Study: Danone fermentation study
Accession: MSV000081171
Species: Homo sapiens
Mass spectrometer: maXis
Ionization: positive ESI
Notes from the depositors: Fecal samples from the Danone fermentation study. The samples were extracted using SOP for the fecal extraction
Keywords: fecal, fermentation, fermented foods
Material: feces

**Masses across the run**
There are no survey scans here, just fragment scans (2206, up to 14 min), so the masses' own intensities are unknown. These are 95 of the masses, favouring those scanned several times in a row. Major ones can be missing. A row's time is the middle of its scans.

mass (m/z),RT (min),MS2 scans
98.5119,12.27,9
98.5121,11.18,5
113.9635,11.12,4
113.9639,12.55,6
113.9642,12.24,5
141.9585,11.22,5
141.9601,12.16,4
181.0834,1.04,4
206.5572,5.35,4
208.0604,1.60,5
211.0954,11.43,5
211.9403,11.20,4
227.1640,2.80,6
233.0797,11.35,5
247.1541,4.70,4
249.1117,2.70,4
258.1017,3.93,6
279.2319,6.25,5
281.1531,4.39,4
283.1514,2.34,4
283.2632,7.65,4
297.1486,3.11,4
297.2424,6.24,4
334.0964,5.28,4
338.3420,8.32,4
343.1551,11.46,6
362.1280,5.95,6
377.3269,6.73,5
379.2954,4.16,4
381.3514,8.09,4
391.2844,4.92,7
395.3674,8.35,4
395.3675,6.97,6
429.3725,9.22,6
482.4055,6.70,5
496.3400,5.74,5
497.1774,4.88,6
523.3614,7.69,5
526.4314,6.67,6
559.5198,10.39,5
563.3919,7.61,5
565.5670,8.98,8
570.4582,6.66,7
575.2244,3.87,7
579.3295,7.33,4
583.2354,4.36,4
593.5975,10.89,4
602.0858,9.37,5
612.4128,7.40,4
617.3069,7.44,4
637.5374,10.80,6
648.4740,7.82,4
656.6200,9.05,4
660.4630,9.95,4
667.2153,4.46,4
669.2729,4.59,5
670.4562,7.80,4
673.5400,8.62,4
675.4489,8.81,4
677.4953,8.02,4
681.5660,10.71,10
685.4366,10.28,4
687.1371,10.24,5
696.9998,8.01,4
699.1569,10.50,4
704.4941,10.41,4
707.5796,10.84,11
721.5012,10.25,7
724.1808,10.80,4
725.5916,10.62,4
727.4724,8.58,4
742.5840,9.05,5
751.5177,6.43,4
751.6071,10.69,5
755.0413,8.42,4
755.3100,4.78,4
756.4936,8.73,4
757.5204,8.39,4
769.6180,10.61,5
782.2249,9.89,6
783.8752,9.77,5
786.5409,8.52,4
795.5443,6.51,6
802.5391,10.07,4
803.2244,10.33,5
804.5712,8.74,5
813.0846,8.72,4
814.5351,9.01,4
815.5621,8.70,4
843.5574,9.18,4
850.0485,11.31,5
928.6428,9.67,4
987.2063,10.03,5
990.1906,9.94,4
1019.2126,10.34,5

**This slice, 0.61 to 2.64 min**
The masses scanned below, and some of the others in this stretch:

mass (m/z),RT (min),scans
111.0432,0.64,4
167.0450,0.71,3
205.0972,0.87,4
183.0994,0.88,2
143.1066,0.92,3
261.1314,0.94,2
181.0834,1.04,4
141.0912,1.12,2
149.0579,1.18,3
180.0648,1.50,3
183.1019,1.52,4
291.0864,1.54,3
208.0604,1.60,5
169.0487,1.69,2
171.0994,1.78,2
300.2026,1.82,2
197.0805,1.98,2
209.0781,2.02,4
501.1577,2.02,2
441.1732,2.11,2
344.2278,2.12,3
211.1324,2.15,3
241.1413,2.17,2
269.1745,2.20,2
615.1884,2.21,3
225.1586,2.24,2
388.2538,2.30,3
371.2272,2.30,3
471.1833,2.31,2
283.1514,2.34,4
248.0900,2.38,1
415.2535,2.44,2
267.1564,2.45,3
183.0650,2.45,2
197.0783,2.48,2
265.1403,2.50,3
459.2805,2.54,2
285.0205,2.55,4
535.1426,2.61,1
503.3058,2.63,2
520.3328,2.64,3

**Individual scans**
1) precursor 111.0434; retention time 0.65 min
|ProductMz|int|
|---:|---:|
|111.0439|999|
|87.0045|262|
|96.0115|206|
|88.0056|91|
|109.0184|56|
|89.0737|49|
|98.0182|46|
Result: Ion formula probably C6H7O2+. A better scan would help confirm this.

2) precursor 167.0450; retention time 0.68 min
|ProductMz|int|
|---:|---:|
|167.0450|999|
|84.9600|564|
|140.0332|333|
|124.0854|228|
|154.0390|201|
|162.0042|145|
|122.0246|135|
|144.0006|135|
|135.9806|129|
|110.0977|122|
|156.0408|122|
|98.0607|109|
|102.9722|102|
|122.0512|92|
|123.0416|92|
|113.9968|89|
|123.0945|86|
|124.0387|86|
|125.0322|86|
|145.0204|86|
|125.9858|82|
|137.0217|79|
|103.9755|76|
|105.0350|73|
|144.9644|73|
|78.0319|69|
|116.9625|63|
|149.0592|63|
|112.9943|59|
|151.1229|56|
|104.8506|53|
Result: Composition C7H7N2O3+; not identified further. A better scan would help confirm this. Much of the strong signal is not assigned to this ion.

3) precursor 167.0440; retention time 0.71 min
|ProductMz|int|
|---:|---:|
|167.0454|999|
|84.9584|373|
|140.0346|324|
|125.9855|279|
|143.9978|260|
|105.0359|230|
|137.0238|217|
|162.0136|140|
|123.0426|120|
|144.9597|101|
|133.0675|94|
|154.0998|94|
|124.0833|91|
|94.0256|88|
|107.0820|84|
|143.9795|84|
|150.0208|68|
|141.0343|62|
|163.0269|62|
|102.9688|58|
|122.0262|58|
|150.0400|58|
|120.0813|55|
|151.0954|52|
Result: Ion formula probably C7H7N2O3+. A better scan would help confirm this.

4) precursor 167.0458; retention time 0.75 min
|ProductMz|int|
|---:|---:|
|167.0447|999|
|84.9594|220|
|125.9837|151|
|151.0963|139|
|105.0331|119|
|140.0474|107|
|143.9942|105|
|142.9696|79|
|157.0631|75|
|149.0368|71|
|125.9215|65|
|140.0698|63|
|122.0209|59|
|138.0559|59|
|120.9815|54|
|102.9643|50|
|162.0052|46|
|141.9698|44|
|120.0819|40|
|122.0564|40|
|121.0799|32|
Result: Ion formula probably C7H7N2O3+. A better scan would help confirm this.

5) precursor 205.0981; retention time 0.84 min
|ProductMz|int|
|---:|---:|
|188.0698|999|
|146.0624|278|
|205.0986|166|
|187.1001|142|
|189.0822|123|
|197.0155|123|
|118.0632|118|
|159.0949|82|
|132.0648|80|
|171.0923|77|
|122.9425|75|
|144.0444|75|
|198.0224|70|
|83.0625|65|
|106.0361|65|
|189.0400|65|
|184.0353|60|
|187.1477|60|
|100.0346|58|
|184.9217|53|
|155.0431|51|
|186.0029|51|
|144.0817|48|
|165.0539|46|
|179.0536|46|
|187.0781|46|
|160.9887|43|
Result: Ion formula probably C11H13N2O2+. Confidence 0.83.
Annotated peaks:
  144.0444 C9H6NO+ (C2H7NO lost)
  144.0817 C10H10N+ (CH3NO2 lost)
  188.0698 C11H10NO2+ (NH3 lost)
  205.0986 C11H13N2O2+ precursor
Possible structures for C11H12N2O2 [M+H]+ (probability):
  2-(1H-indol-3-ylmethylamino)acetic acid, O=C(O)CNCc1c[nH]c2ccccc12, p=0.07
  Tryptophan, NC(Cc1c[nH]c2ccccc12)C(=O)O, p=0.06
  not listed, p=0.87

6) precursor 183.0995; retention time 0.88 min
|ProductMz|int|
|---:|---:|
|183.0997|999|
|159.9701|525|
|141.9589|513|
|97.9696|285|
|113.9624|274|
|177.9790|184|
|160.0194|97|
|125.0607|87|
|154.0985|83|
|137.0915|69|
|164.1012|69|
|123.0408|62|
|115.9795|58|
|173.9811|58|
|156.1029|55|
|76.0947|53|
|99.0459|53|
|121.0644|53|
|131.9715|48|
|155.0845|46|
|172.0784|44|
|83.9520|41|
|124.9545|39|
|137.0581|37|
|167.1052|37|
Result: Reads as inorganic or metal-containing ion. Confidence 0.80.

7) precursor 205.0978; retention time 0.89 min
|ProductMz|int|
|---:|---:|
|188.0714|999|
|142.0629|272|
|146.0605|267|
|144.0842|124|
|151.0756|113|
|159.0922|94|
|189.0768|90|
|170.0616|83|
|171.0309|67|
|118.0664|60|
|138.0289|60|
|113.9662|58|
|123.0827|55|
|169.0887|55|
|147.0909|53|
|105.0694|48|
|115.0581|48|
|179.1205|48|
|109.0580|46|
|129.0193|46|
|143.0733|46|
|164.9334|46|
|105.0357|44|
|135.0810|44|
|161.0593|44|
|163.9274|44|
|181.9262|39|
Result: Likely formula C11H12N2O2 ([M+H]+, ion C11H13N2O2+). Confidence 0.83.
Annotated peaks:
  105.0694 C8H9+ (C3H4N2O2 lost)
  135.0810 C9H11O+ (C2H2N2O lost)
  146.0605 C9H8NO+ (C2H5NO lost)
  147.0909 C9H11N2+ (C2H2O2 lost)
  151.0756 C9H11O2+ (C2H2N2 lost)
  159.0922 C10H11N2+ (CH2O2 lost)
  161.0593 C10H9O2+ (CH4N2 lost)
  188.0714 C11H10NO2+ (NH3 lost)
Possible structures for C11H12N2O2 [M+H]+ (probability):
  Tryptophan, NC(Cc1c[nH]c2ccccc12)C(=O)O, p=0.22
  not listed, p=0.78

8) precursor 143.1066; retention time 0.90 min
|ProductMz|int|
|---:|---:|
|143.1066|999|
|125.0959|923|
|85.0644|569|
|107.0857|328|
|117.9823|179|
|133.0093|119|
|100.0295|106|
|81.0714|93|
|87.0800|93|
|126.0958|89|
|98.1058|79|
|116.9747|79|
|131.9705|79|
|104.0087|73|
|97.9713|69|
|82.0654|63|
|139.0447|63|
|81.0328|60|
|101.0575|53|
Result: Likely formula C8H14O2 ([M+H]+, ion C8H15O2+). A better scan would help confirm this. Confidence 0.74.
Annotated peaks:
  81.0328 C5H5O+
  85.0644 C5H9O+ (C3H6O lost)
  87.0800 C5H11O+ (C3H4O lost)
  107.0857 C8H11+ (2 H2O lost)
  125.0959 C8H13O+ (H2O lost)
  143.1066 C8H15O2+ precursor

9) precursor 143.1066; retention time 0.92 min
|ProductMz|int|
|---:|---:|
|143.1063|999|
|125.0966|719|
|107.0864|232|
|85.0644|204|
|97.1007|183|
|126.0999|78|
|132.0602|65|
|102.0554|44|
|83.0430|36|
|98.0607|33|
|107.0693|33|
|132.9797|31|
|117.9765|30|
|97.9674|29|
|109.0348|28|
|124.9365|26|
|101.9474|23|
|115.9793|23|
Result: Likely formula C8H14O2 ([M+H]+, ion C8H15O2+). A better scan would help confirm this. Confidence 0.86.
Annotated peaks:
  85.0644 C5H9O+ (C3H6O lost)
  97.1007 C7H13+ (CH2O2 lost)
  107.0864 C8H11+ (2 H2O lost)
  125.0966 C8H13O+ (H2O lost)
  143.1063 C8H15O2+ precursor
Possible structures for C8H14O2 [M+H]+ (probability):
  gamma-Octanolactone, CCCCC1CCC(=O)O1, p=0.31
  4-butyloxolan-2-one, CCCCC1COC(=O)C1, p=0.06
  3,4-diethyloxolan-2-one, CCC1COC(=O)C1CC, p=0.06
  not listed, p=0.57

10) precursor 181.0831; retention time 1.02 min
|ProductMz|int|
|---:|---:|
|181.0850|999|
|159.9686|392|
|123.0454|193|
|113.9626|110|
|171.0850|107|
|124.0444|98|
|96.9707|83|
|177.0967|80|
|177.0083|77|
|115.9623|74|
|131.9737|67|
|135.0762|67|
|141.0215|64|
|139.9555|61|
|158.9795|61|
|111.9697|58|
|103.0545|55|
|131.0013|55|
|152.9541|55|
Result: Reads as inorganic or metal-containing ion. A better scan would help confirm this. Confidence 0.73.

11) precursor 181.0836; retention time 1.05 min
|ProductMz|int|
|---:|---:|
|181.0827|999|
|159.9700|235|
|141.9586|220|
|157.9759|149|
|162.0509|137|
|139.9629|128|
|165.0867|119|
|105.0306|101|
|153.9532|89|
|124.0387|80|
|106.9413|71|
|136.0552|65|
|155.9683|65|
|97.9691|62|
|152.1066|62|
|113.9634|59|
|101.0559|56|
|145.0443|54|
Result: Reads as inorganic or metal-containing ion. A better scan would help confirm this. Confidence 0.78.

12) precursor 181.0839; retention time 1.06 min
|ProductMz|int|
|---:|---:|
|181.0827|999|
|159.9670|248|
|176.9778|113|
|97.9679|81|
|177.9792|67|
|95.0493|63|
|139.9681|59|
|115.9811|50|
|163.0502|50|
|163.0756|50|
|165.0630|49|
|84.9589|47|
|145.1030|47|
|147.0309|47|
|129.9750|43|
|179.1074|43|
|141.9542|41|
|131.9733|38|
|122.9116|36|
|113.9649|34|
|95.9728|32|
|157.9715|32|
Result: Reads as inorganic or metal-containing ion. A better scan would help confirm this. Confidence 0.75.

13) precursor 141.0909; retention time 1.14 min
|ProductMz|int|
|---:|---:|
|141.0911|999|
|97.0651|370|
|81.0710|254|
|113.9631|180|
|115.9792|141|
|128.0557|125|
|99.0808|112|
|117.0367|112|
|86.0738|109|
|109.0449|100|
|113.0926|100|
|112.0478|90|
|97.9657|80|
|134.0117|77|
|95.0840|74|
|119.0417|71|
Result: Composition C8H13O2+; not identified further.

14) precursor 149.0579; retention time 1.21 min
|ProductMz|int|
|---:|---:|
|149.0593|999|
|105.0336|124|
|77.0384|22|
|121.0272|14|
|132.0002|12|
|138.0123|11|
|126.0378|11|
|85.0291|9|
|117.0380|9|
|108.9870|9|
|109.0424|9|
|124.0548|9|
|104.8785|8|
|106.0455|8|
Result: Precursor loses C2H4 to 121.0272. Low-mass fragments fit 85.0291 C4H5O2+, 77.0384 C6H5+. Formula: undetermined. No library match.

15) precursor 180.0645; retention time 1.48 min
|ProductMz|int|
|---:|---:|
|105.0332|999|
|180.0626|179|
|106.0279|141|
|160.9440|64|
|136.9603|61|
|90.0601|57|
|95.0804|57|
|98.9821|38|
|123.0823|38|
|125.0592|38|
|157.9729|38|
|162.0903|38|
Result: Likely formula C9H9NO3 ([M+H]+, ion C9H10NO3+). A better scan would help confirm this. Confidence 0.86.
Annotated peaks:
  105.0332 C7H5O+ (C2H5NO2 lost)
  106.0279 C6H4NO+ (C3H6O2 lost)
Possible structures for C9H9NO3 [M+H]+ (probability):
  Hippuric acid, O=C(O)CNC(=O)c1ccccc1, p=0.31
  O=C(O)CNC=C1C=CC=CC1=O, p=0.03
  not listed, p=0.66

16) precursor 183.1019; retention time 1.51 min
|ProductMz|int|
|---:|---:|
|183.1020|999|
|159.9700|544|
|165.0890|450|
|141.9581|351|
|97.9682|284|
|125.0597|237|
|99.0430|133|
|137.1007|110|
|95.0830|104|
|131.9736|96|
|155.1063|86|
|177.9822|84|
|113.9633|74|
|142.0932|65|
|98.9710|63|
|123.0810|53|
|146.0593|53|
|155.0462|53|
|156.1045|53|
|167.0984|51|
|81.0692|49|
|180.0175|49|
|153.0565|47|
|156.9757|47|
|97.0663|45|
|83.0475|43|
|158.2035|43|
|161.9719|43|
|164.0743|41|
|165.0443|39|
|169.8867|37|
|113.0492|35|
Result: Ion formula probably C10H15O3+.

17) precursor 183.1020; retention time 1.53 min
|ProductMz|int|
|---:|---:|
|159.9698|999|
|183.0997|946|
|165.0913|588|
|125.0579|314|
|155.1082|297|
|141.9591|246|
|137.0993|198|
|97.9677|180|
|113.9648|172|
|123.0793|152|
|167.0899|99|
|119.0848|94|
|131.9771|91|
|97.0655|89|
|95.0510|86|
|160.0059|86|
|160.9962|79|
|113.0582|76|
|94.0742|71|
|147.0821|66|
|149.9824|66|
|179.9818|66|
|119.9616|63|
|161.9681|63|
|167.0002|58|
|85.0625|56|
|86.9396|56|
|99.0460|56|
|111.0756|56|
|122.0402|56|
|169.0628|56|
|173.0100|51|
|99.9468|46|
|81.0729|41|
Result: Precursor loses H2O to 165.0913, CO to 155.1082. Low-mass fragments fit 119.0848 C9H11+, 97.0655 C6H9O+. Formula: undetermined. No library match.

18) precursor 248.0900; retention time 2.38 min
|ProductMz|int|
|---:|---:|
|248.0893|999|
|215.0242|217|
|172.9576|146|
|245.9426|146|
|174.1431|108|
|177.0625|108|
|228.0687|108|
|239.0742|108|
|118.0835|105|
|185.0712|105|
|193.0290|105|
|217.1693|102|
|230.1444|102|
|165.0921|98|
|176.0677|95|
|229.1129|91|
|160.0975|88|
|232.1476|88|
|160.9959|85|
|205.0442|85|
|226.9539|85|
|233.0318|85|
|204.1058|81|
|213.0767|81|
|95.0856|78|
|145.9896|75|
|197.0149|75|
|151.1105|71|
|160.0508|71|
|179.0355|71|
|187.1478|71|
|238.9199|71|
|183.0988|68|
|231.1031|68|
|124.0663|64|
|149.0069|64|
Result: Ion formula probably C11H15NNaO4+. This ion alone may not settle the call. Much of the strong signal is not assigned to this ion.

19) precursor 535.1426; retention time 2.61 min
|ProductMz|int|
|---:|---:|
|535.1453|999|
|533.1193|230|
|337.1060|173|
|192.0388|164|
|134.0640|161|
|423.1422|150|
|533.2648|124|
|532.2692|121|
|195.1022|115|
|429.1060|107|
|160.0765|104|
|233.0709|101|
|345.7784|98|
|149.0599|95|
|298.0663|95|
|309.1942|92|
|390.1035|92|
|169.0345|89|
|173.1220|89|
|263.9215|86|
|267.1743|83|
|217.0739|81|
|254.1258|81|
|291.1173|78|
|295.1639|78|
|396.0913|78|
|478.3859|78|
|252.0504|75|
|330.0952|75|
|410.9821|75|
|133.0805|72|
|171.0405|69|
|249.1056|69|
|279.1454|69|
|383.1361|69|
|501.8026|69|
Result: Ion formula probably C23H28NaO13+. A better scan would help confirm this.

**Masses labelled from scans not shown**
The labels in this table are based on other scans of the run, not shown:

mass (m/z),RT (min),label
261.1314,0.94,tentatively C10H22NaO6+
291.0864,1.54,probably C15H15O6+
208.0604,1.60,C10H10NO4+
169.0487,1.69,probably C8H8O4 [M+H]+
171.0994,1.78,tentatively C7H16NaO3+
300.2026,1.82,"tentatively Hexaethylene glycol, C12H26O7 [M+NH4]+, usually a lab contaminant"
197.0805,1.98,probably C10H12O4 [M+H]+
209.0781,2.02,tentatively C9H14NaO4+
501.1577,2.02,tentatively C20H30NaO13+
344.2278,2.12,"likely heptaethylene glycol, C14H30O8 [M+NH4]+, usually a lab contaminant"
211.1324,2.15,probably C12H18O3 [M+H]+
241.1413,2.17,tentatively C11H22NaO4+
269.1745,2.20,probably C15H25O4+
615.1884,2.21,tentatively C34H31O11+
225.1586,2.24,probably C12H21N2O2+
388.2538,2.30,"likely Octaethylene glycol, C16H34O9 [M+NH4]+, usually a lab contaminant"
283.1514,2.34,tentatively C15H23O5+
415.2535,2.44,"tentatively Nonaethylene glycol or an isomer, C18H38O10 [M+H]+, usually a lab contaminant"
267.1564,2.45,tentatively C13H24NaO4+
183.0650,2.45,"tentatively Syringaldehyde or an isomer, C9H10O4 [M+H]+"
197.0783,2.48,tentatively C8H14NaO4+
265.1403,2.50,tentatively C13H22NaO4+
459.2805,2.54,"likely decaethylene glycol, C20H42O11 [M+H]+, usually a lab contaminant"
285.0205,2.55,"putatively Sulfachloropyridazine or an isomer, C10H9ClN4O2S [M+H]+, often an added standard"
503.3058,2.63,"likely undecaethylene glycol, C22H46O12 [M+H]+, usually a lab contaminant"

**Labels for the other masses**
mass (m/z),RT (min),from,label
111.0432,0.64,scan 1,tentatively C6H7O2+
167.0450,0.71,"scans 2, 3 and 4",probably C7H7N2O3+ (the spectrum may be mixed)
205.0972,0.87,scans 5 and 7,probably C11H12N2O2 [M+H]+
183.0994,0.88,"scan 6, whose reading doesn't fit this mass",unlabelled
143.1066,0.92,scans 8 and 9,probably C8H14O2 [M+H]+
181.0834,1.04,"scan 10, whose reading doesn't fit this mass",unlabelled
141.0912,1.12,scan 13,probably C8H13O2+
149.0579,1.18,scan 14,unlabelled
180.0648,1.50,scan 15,probably C9H9NO3 [M+H]+
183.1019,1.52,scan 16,tentatively C10H15O3+
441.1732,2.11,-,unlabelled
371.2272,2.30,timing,"probably [M+H]+ of the molecule that gives 388.2538 (likely Octaethylene glycol), usually a lab contaminant"
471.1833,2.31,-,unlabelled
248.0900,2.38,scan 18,tentatively C11H15NNaO4+ (the spectrum may be mixed)
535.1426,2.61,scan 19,tentatively C23H28NaO13+
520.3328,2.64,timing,"probably [M+NH4]+ of the molecule that gives 503.3058 (likely undecaethylene glycol), usually a lab contaminant"

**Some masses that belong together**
- At 2.30 min, 2 masses probably come from one molecule, likely Octaethylene glycol (C16H34O9), usually a lab contaminant: 388.2538 [M+NH4]+ and 371.2272 [M+H]+.
- At 2.63 min, 2 masses probably come from one molecule, likely undecaethylene glycol (C22H46O12), usually a lab contaminant: 503.3058 [M+H]+ and 520.3328 [M+NH4]+.